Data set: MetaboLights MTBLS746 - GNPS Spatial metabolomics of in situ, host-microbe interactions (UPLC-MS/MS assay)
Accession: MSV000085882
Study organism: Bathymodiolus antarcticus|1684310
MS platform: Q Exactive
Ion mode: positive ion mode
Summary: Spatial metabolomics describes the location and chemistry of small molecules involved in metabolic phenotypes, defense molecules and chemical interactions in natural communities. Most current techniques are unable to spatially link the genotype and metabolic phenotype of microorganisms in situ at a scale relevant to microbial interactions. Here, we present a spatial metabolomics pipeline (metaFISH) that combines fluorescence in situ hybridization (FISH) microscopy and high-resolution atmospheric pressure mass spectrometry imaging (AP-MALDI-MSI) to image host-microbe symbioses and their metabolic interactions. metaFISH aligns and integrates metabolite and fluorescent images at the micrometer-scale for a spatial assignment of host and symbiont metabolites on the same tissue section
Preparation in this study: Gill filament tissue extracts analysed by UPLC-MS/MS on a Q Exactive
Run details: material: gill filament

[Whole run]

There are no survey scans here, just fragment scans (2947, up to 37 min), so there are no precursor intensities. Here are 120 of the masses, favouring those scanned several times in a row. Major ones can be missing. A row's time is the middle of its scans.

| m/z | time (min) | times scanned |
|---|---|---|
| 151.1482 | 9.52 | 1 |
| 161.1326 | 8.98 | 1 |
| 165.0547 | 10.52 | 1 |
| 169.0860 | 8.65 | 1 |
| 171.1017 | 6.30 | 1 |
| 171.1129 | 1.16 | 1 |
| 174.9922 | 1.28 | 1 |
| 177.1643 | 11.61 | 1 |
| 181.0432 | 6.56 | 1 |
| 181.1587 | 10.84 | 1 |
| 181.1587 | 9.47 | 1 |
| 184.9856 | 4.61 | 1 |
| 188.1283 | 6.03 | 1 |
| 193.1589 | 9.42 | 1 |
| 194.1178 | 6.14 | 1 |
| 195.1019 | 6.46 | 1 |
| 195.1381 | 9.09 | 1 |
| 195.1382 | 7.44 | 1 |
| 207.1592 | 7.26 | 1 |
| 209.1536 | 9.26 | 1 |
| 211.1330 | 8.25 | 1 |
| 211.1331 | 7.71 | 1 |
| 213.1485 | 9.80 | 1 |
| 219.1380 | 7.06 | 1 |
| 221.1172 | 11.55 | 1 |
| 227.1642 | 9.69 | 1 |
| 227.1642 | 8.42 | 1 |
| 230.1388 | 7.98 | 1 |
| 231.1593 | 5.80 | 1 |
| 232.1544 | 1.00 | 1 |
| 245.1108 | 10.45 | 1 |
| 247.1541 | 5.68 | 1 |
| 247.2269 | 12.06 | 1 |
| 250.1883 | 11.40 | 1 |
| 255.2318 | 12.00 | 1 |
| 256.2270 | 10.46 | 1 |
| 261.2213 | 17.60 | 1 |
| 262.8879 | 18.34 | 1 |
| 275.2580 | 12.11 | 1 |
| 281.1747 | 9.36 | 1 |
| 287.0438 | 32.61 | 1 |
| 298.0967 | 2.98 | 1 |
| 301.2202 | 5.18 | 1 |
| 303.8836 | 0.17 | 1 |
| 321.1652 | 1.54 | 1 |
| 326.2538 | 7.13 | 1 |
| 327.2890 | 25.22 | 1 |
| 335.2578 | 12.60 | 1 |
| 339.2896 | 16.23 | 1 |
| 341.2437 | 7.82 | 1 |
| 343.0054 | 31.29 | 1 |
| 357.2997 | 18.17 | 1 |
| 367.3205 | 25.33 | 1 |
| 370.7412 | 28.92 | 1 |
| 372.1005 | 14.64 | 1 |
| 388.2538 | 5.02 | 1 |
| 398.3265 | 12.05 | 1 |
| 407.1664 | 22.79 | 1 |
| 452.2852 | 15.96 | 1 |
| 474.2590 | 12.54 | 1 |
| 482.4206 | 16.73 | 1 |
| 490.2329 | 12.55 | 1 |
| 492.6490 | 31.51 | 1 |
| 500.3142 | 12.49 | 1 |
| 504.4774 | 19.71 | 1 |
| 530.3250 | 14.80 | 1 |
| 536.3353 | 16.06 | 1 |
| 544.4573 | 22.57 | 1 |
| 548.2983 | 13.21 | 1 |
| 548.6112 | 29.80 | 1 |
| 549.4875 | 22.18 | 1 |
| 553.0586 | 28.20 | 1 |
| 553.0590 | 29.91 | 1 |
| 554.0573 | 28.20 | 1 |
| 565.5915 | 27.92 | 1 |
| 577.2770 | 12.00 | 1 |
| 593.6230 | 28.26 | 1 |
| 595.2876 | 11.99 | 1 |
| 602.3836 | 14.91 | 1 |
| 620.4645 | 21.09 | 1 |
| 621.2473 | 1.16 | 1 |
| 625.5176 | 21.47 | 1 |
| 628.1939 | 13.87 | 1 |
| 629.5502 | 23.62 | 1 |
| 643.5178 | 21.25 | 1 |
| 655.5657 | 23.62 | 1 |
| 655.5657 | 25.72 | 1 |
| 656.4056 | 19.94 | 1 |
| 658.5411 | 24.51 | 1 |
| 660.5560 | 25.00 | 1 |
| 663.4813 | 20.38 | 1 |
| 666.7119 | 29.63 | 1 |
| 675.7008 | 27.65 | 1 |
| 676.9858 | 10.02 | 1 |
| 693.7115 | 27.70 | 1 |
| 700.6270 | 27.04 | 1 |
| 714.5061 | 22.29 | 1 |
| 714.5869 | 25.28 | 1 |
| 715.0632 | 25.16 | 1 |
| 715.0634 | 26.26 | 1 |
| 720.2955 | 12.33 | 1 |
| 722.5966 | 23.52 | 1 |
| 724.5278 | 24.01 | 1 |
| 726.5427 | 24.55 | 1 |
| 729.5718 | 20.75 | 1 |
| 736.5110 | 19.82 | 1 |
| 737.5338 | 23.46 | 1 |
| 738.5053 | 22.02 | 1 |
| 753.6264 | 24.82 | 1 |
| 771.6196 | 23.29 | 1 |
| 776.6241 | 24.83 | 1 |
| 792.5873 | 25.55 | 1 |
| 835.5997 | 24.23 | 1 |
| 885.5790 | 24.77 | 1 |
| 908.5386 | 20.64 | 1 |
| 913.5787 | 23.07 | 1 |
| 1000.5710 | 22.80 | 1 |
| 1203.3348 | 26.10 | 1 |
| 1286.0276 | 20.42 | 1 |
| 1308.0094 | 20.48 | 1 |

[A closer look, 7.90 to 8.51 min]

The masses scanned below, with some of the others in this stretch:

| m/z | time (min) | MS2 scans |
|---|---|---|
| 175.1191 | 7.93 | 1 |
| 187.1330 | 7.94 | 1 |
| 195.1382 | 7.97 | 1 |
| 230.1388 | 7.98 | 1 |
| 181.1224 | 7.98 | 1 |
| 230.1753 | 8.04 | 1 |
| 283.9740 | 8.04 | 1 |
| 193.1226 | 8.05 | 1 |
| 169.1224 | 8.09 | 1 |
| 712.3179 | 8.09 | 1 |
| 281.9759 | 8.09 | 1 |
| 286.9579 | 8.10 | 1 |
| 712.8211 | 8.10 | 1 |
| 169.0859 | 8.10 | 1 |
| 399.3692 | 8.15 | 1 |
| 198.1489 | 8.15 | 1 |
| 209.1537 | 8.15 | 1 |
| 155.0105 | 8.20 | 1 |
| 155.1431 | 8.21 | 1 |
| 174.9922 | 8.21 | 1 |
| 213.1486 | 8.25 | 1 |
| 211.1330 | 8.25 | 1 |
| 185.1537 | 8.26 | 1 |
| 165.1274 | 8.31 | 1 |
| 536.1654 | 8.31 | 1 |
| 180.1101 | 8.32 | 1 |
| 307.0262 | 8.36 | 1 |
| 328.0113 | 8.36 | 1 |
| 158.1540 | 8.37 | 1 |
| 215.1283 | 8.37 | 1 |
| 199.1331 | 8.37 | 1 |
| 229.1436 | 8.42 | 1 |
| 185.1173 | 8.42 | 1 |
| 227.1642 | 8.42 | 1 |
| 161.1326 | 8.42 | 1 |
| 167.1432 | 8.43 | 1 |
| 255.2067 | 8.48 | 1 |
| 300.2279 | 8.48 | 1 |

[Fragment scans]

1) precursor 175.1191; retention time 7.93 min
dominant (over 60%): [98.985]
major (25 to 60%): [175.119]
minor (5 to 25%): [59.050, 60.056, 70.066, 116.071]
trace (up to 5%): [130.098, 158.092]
Ion formula probably C6H15N4O2+. The call may need more than this one scan. Much of the strong signal is not assigned to this ion.

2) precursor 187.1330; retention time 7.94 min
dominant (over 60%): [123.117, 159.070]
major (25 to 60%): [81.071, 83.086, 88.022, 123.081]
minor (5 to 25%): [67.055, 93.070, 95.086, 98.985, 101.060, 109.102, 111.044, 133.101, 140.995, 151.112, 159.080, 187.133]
Losses from the precursor: 2 H2O to 151.112, 3 H2O to 133.101, CH2O2 + H2O to 123.117. Fragments with one fitting formula: 123.117 C9H15+, 109.102 C8H13+, 101.060 C5H9O2+, 95.086 C7H11+, 83.086 C6H11+, 81.071 C6H9+, 67.055 C5H7+. Formula: undetermined. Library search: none.

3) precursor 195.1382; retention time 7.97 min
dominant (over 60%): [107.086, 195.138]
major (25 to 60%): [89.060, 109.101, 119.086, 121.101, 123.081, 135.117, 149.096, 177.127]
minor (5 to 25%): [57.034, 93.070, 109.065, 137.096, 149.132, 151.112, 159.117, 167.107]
Ion formula C12H19O2+; adduct and structure open.
Annotated peaks:
- 195.138 = precursor
- 177.127 = C12H17O+ (H2O lost)
- 167.107 = C10H15O2+ (C2H4 lost)
- 159.117 = C12H15+ (2 H2O lost)
- 151.112 = C10H15O+ (C2H4O lost)
- 149.132 = C11H17+ (CH2O2 lost)
- 149.096 = C10H13O+ (C2H6O lost)
- 137.096 = C9H13O+ (C3H6O lost)
- 135.117 = C10H15+ (C2H4O2 lost)
- 123.081 = C8H11O+ (C4H8O lost)
- 121.101 = C9H13+ (C3H6O2 lost)
- 119.086 = C9H11+ (C3H8O2 lost)
- 109.101 = C8H13+ (C4H6O2 lost)
- 109.065 = C7H9O+ (C5H10O lost)
- 107.086 = C8H11+ (C4H8O2 lost)
- 93.070 = C7H9+
- 57.034 = C3H5O+

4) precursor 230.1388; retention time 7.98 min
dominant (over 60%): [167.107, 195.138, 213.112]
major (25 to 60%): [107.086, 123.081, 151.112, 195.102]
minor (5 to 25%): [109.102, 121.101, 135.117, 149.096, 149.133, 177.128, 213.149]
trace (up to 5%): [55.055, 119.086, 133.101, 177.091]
Ion C11H20NO4+, likely [M+NH4]+ of C11H16O4; structure open.
Annotated peaks:
- 213.112 = C11H17O4+ (NH3 lost)
- 195.102 = C11H15O3+ (H2O + NH3 lost)
- 177.091 = C11H13O2+ (2 H2O + NH3 lost)
- 167.107 = C10H15O2+ (CH5NO2 lost)
- 151.112 = C10H15O+ (CH5NO3 lost)
- 149.096 = C10H13O+
- 135.117 = C10H15+ (CH5NO4 lost)
- 123.081 = C8H11O+
- 121.101 = C9H13+
- 119.086 = C9H11+
- 109.102 = C8H13+
- 107.086 = C8H11+
- 55.055 = C4H7+

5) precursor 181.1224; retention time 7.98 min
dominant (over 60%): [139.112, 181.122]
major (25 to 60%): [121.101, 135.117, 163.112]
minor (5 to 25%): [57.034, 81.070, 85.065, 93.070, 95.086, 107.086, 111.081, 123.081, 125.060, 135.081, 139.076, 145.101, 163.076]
Ion formula C11H17O2+; adduct and structure open.
Annotated peaks:
- 181.122 = precursor
- 163.112 = C11H15O+ (H2O lost)
- 145.101 = C11H13+ (2 H2O lost)
- 139.112 = C9H15O+ (C2H2O lost)
- 139.076 = C8H11O2+ (C3H6 lost)
- 135.117 = C10H15+ (CH2O2 lost)
- 135.081 = C9H11O+ (C2H6O lost)
- 125.060 = C7H9O2+ (C4H8 lost)
- 123.081 = C8H11O+ (C3H6O lost)
- 121.101 = C9H13+ (C2H4O2 lost)
- 111.081 = C7H11O+ (C4H6O lost)
- 107.086 = C8H11+ (C3H6O2 lost)
- 95.086 = C7H11+ (C4H6O2 lost)
- 93.070 = C7H9+ (C4H8O2 lost)
- 85.065 = C5H9O+ (C6H8O lost)
- 81.070 = C6H9+
- 57.034 = C3H5O+

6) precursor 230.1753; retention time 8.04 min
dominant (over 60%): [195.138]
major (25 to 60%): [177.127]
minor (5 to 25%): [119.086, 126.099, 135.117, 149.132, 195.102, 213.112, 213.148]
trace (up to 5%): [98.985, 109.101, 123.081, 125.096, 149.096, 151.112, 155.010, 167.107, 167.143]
Ion C12H24NO3+, likely [M+NH4]+ of C12H20O3; structure open.
Annotated peaks:
- 213.148 = C12H21O3+ (NH3 lost)
- 195.138 = C12H19O2+ (H2O + NH3 lost)
- 177.127 = C12H17O+ (2 H2O + NH3 lost)
- 167.143 = C11H19O+ (CH5NO2 lost)
- 167.107 = C10H15O2+
- 149.132 = C11H17+
- 135.117 = C10H15+
- 123.081 = C8H11O+
- 119.086 = C9H11+

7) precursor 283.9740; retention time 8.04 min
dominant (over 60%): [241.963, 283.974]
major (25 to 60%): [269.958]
Reads as inorganic or metal-containing ion.

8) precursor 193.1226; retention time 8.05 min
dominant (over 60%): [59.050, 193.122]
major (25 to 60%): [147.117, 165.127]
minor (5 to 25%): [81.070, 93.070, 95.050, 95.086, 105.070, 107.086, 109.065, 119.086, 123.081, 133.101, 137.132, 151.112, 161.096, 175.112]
Ion formula C12H17O2+; adduct and structure open.
Annotated peaks:
- 193.122 = precursor
- 175.112 = C12H15O+ (H2O lost)
- 165.127 = C11H17O+ (CO lost)
- 161.096 = C11H13O+ (CH4O lost)
- 151.112 = C10H15O+ (C2H2O lost)
- 147.117 = C11H15+ (CH2O2 lost)
- 137.132 = C10H17+ (C2O2 lost)
- 133.101 = C10H13+ (C2H4O2 lost)
- 123.081 = C8H11O+ (C4H6O lost)
- 119.086 = C9H11+ (C3H6O2 lost)
- 109.065 = C7H9O+ (C5H8O lost)
- 107.086 = C8H11+ (C4H6O2 lost)
- 105.070 = C8H9+ (C4H8O2 lost)
- 95.086 = C7H11+ (C5H6O2 lost)
- 95.050 = C6H7O+ (C6H10O lost)
- 93.070 = C7H9+
- 81.070 = C6H9+
- 59.050 = C3H7O+

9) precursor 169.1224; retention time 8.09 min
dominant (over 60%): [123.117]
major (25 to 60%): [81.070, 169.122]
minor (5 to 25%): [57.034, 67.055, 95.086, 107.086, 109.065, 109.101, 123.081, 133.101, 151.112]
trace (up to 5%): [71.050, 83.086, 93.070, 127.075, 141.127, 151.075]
Ion formula C10H17O2+; adduct and structure open.
Annotated peaks:
- 169.122 = precursor
- 151.112 = C10H15O+ (H2O lost)
- 133.101 = C10H13+ (2 H2O lost)
- 123.117 = C9H15+ (CH2O2 lost)
- 123.081 = C8H11O+ (C2H6O lost)
- 109.101 = C8H13+ (C2H4O2 lost)
- 109.065 = C7H9O+ (C3H8O lost)
- 107.086 = C8H11+ (C2H6O2 lost)
- 95.086 = C7H11+ (C3H6O2 lost)
- 93.070 = C7H9+ (C3H8O2 lost)
- 81.070 = C6H9+ (C4H8O2 lost)
- 71.050 = C4H7O+ (C6H10O lost)
- 67.055 = C5H7+
- 57.034 = C3H5O+

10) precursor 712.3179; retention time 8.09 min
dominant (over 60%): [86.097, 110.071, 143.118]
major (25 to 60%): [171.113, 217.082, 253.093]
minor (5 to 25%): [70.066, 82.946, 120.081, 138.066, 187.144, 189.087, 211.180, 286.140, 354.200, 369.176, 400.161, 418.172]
Fragments with one fitting formula: 120.081 C8H10N+, 110.071 C5H8N3+, 86.097 C5H12N+, 70.066 C4H8N+. Possible markers: 110.071 (histidine immonium), 86.097 (leucine or isoleucine immonium), 70.066 (proline immonium). Formula: undetermined. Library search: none.

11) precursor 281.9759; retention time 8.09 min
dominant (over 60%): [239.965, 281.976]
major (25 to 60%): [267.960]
Ion C11H9BrNO3+, likely [M+H]+ of C11H8BrNO3; structure open.
Annotated peaks:
- 281.976 = precursor
- 267.960 = C10H7BrNO3+ (CH2 lost)
- 239.965 = C9H7BrNO2+ (C2H2O lost)
Structure candidates for C11H8BrNO3 [M+H]+, most likely first:
- methyl 8-bromo-5-hydroxyisoquinoline-3-carboxylate, COC(=O)c1cc2c(O)ccc(Br)c2cn1 (10%)
- COC(=O)c1ccc2ccc(Br)c(O)c2n1 (in silico) (10%)
- methyl 5-bromo-8-hydroxyisoquinoline-3-carboxylate, COC(=O)c1cc2c(Br)ccc(O)c2cn1 (9%)
- methyl 6-bromo-4-oxo-1H-quinoline-2-carboxylate, COC(=O)c1cc(=O)c2cc(Br)ccc2[nH]1 (7%)
- methyl 8-bromo-4-oxo-1H-quinoline-2-carboxylate, COC(=O)c1cc(=O)c2cccc(Br)c2[nH]1 (4%)
- something else (60%)

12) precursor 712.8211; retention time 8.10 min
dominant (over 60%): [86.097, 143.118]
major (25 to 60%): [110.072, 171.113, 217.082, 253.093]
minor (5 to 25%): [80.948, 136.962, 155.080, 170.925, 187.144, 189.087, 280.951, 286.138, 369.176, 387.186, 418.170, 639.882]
Fragments with one fitting formula: 110.072 C5H8N3+, 86.097 C5H12N+. Possible markers: 110.072 (histidine immonium), 86.097 (leucine or isoleucine immonium). Formula: undetermined. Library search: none.

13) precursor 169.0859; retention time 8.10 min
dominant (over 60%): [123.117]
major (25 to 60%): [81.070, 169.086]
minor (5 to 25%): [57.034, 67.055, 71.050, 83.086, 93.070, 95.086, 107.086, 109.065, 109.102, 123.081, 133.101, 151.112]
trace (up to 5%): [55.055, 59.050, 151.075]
Ion C9H13O3+, likely [M+H]+ of C9H12O3; structure open.

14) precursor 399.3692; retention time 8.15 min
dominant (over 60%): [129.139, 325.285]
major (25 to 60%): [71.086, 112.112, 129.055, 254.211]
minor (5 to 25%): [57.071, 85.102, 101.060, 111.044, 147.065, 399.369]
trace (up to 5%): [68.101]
Fragments with one fitting formula: 129.139 C7H17N2+, 129.055 C6H9O3+, 112.112 C7H14N+, 111.044 C6H7O2+, 101.060 C5H9O2+, 85.102 C6H13+, 71.086 C5H11+, 57.071 C4H9+. Formula: undetermined. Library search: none.

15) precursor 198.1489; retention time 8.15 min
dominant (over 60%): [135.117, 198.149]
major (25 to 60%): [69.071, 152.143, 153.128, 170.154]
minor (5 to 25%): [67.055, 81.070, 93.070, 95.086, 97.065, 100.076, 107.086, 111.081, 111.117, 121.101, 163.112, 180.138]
Ion formula C11H20NO2+; adduct and structure open.
Annotated peaks:
- 198.149 = precursor
- 180.138 = C11H18NO+ (H2O lost)
- 170.154 = C10H20NO+ (CO lost)
- 163.112 = C11H15O+ (H2O + NH3 lost)
- 153.128 = C10H17O+ (CH3NO lost)
- 152.143 = C10H18N+ (CH2O2 lost)
- 135.117 = C10H15+ (CH5NO2 lost)
- 121.101 = C9H13+ (C2H7NO2 lost)
- 111.117 = C8H15+ (C3H5NO2 lost)
- 111.081 = C7H11O+ (C4H9NO lost)
- 107.086 = C8H11+ (C3H9NO2 lost)
- 100.076 = C5H10NO+ (C6H10O lost)
- 97.065 = C6H9O+
- 95.086 = C7H11+
- 93.070 = C7H9+
- 81.070 = C6H9+
- 69.071 = C5H9+
- 67.055 = C5H7+

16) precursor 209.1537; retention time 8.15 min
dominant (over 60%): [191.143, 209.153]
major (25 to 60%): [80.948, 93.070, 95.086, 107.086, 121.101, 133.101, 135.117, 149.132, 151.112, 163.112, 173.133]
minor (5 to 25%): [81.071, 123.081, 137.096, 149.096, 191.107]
Ion formula C13H21O2+; adduct and structure open.
Annotated peaks:
- 209.153 = precursor
- 191.143 = C13H19O+ (H2O lost)
- 173.133 = C13H17+ (2 H2O lost)
- 163.112 = C11H15O+ (C2H6O lost)
- 151.112 = C10H15O+ (C3H6O lost)
- 149.132 = C11H17+ (C2H4O2 lost)
- 149.096 = C10H13O+ (C3H8O lost)
- 137.096 = C9H13O+ (C4H8O lost)
- 135.117 = C10H15+ (C3H6O2 lost)
- 133.101 = C10H13+ (C3H8O2 lost)
- 123.081 = C8H11O+ (C5H10O lost)
- 121.101 = C9H13+ (C4H8O2 lost)
- 107.086 = C8H11+
- 95.086 = C7H11+
- 93.070 = C7H9+
- 81.071 = C6H9+
Structure candidates for C13H20O2 [M+H]+, most likely first:
- CC(=O)C=CC12OC1(C)CCCC2(C)C (11%)
- 3,3,5-trimethyl-4-[(E)-3-oxobut-1-enyl]cyclohexan-1-one, CC(=O)C=CC1C(C)CC(=O)CC1(C)C (3%)
- something else (86%)

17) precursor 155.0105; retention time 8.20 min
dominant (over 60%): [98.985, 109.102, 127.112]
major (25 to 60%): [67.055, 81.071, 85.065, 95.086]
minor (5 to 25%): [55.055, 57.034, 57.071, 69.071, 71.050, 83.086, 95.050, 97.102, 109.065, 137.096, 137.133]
Ion formula probably C5H8KO3+. Much of the strong signal is not assigned to this ion.

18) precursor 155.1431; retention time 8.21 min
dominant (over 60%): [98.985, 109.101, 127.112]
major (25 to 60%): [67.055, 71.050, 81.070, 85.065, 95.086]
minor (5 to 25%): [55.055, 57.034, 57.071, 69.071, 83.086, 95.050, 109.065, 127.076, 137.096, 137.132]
Ion C10H19O+, likely [M+H]+ of C10H18O; structure open.
Annotated peaks:
- 137.132 = C10H17+ (H2O lost)
- 127.112 = C8H15O+ (C2H4 lost)
- 109.101 = C8H13+ (C2H6O lost)
- 95.086 = C7H11+ (C3H8O lost)
- 85.065 = C5H9O+ (C5H10 lost)
- 83.086 = C6H11+ (C4H8O lost)
- 81.070 = C6H9+ (C4H10O lost)
- 71.050 = C4H7O+ (C6H12 lost)
- 69.071 = C5H9+ (C5H10O lost)
- 67.055 = C5H7+ (C5H12O lost)
- 57.071 = C4H9+ (C6H10O lost)
- 57.034 = C3H5O+ (C7H14 lost)
- 55.055 = C4H7+

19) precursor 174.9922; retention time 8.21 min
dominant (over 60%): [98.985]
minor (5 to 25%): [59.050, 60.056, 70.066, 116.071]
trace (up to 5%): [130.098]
Formula: undetermined. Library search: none.

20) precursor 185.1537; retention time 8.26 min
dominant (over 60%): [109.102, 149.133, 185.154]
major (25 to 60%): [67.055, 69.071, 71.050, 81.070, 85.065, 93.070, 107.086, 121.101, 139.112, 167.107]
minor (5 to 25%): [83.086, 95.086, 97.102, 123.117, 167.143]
Ion C11H21O2+, likely [M+H]+ of C11H20O2; structure open.
Annotated peaks:
- 185.154 = precursor
- 167.143 = C11H19O+ (H2O lost)
- 149.133 = C11H17+ (2 H2O lost)
- 139.112 = C9H15O+ (C2H6O lost)
- 123.117 = C9H15+ (C2H6O2 lost)
- 121.101 = C9H13+
- 109.102 = C8H13+ (C3H8O2 lost)
- 107.086 = C8H11+
- 97.102 = C7H13+ (C4H8O2 lost)
- 95.086 = C7H11+ (C4H10O2 lost)
- 93.070 = C7H9+
- 85.065 = C5H9O+
- 83.086 = C6H11+
- 81.070 = C6H9+
- 71.050 = C4H7O+
- 69.071 = C5H9+
- 67.055 = C5H7+

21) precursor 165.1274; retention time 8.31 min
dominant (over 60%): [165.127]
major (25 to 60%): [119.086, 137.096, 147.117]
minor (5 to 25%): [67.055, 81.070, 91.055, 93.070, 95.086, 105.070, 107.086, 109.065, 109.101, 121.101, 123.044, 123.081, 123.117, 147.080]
Ion formula C11H17O+; adduct and structure open. Class: Organooxygen compounds.
Annotated peaks:
- 165.127 = precursor
- 147.117 = C11H15+ (H2O lost)
- 137.096 = C9H13O+ (C2H4 lost)
- 123.117 = C9H15+ (C2H2O lost)
- 123.081 = C8H11O+ (C3H6 lost)
- 121.101 = C9H13+ (C2H4O lost)
- 119.086 = C9H11+ (C2H6O lost)
- 109.101 = C8H13+ (C3H4O lost)
- 109.065 = C7H9O+ (C4H8 lost)
- 107.086 = C8H11+ (C3H6O lost)
- 105.070 = C8H9+ (C3H8O lost)
- 95.086 = C7H11+ (C4H6O lost)
- 93.070 = C7H9+ (C4H8O lost)
- 91.055 = C7H7+ (C4H10O lost)
- 81.070 = C6H9+ (C5H8O lost)
- 67.055 = C5H7+ (C6H10O lost)

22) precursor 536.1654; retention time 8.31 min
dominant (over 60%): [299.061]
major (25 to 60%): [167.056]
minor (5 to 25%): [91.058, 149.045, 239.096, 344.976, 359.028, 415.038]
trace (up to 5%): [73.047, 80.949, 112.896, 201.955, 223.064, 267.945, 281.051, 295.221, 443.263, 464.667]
Reads as siloxane background ion.

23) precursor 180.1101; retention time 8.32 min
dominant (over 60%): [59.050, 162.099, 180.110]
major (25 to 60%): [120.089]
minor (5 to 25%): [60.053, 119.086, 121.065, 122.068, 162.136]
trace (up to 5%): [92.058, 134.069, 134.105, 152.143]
Losses from the precursor: H2O to 162.099, C2H4O2 to 120.089. Fragments with one fitting formula: 59.050 C3H7O+. Formula: undetermined. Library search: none.

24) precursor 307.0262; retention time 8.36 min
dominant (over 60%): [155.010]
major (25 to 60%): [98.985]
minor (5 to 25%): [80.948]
Formula candidates: C8H12NaO11+ 0.10. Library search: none.

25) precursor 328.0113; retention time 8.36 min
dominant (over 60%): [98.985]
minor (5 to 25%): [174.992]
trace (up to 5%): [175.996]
Formula candidates: C10H13NNaO6P2+ 0.15. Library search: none.

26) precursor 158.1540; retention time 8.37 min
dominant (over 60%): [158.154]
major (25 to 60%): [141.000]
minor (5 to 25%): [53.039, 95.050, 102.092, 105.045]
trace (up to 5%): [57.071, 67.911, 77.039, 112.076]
Ion C9H20NO+, likely [M+H]+ of C9H19NO; structure open.

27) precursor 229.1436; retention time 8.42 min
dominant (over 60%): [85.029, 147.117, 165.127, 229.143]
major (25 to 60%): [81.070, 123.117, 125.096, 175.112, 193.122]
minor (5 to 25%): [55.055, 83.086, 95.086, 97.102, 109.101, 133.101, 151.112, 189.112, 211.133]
A weak lead: FA 12:2;O2, C12H20O4, [M+H]+.
Annotated peaks:
- 229.143 = precursor
- 211.133 = C12H19O3+ (H2O lost)
- 193.122 = C12H17O2+ (2 H2O lost)
- 189.112 = C9H17O4+ (C3H4 lost)
- 175.112 = C12H15O+ (3 H2O lost)
- 165.127 = C11H17O+ (CH2O2 + H2O lost)
- 151.112 = C10H15O+ (C2H6O3 lost)
- 147.117 = C11H15+
- 133.101 = C10H13+
- 125.096 = C8H13O+
- 123.117 = C9H15+
- 109.101 = C8H13+
- 97.102 = C7H13+
- 95.086 = C7H11+
- 85.029 = C4H5O2+
- 83.086 = C6H11+
- 81.070 = C6H9+
- 55.055 = C4H7+

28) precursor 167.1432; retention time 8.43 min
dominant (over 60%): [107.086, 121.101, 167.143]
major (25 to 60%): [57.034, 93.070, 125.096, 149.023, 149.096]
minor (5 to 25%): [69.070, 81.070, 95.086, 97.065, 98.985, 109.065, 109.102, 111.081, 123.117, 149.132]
Ion formula C11H19O+; adduct and structure open.
Annotated peaks:
- 167.143 = precursor
- 149.132 = C11H17+ (H2O lost)
- 125.096 = C8H13O+ (C3H6 lost)
- 123.117 = C9H15+ (C2H4O lost)
- 121.101 = C9H13+ (C2H6O lost)
- 111.081 = C7H11O+ (C4H8 lost)
- 109.102 = C8H13+ (C3H6O lost)
- 109.065 = C7H9O+ (C4H10 lost)
- 107.086 = C8H11+ (C3H8O lost)
- 97.065 = C6H9O+ (C5H10 lost)
- 95.086 = C7H11+ (C4H8O lost)
- 93.070 = C7H9+ (C4H10O lost)
- 81.070 = C6H9+ (C5H10O lost)
- 69.070 = C5H9+ (C6H10O lost)
- 57.034 = C3H5O+

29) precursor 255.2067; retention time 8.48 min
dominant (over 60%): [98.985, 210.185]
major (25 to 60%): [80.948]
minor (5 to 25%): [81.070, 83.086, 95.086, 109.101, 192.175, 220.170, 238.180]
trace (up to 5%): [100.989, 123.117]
Ion formula probably C14H27N2O2+.
Annotated peaks:
- 238.180 = C14H24NO2+ (NH3 lost)
- 220.170 = C14H22NO+ (H2O + NH3 lost)
- 210.185 = C13H24NO+ (CH3NO lost)
- 192.175 = C13H22N+ (CH5NO2 lost)
- 109.101 = C8H13+
- 95.086 = C7H11+
- 83.086 = C6H11+
- 81.070 = C6H9+

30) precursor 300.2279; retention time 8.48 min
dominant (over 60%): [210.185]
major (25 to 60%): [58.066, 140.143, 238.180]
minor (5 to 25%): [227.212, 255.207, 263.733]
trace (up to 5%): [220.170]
Fragments with one fitting formula: 140.143 C9H18N+, 58.066 C3H8N+. Formula candidates: C15H30N3O3+ 0.47. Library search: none.

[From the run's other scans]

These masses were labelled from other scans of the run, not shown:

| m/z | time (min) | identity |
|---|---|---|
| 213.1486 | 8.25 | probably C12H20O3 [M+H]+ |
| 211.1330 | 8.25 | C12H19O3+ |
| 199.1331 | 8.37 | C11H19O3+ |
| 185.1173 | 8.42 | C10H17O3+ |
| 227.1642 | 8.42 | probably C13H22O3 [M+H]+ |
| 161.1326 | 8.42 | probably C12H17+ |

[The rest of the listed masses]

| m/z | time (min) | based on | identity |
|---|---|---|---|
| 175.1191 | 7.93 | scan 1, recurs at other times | tentatively C6H15N4O2+ (the spectrum may be mixed) (perhaps background, or a peak's tail) |
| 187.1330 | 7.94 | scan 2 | unknown |
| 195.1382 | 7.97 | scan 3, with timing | probably [M+H-H2O]+ of the molecule that gives 230.1753 (C12H20O3) |
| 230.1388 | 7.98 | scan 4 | probably C11H16O4 [M+NH4]+ |
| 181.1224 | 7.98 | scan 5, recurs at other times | C11H17O2+ (perhaps background, or a peak's tail) |
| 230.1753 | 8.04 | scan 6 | probably C12H20O3 [M+NH4]+ |
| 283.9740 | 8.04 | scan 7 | probably an inorganic or metal-containing ion |
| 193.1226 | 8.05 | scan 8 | C12H17O2+ |
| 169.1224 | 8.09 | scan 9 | C10H17O2+ |
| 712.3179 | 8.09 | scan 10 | unknown |
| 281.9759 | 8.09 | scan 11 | probably C11H8BrNO3 [M+H]+ |
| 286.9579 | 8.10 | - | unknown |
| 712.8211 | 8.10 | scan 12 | unknown |
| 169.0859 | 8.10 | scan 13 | probably C9H12O3 [M+H]+ |
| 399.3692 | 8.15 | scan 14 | unknown |
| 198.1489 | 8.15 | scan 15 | C11H20NO2+ |
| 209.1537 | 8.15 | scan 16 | C13H21O2+ |
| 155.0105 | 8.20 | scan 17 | tentatively C5H8KO3+ (the spectrum may be mixed) |
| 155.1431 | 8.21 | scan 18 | probably C10H18O [M+H]+ |
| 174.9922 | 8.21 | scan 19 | unknown |
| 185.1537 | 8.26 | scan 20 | probably C11H20O2 [M+H]+ |
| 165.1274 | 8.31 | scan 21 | C11H17O+ |
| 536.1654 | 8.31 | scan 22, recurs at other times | probably a siloxane background ion (perhaps background, or a peak's tail) |
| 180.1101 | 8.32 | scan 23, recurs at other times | unknown (perhaps background, or a peak's tail) |
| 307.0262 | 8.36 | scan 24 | unknown |
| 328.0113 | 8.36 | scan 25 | unknown |
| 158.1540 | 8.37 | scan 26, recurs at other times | probably C9H19NO [M+H]+ (perhaps background, or a peak's tail) |
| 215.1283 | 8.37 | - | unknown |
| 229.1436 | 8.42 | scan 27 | tentatively FA 12:2;O2, C12H20O4 [M+H]+ |
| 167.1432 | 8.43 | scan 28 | C11H19O+ |
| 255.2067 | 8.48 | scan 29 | tentatively C14H27N2O2+ |
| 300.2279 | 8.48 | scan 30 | unknown |

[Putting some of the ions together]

- At 8.04 min, 2 masses probably come from one molecule, C12H20O3: 230.1753 [M+NH4]+ and 195.1382 [M+H-H2O]+.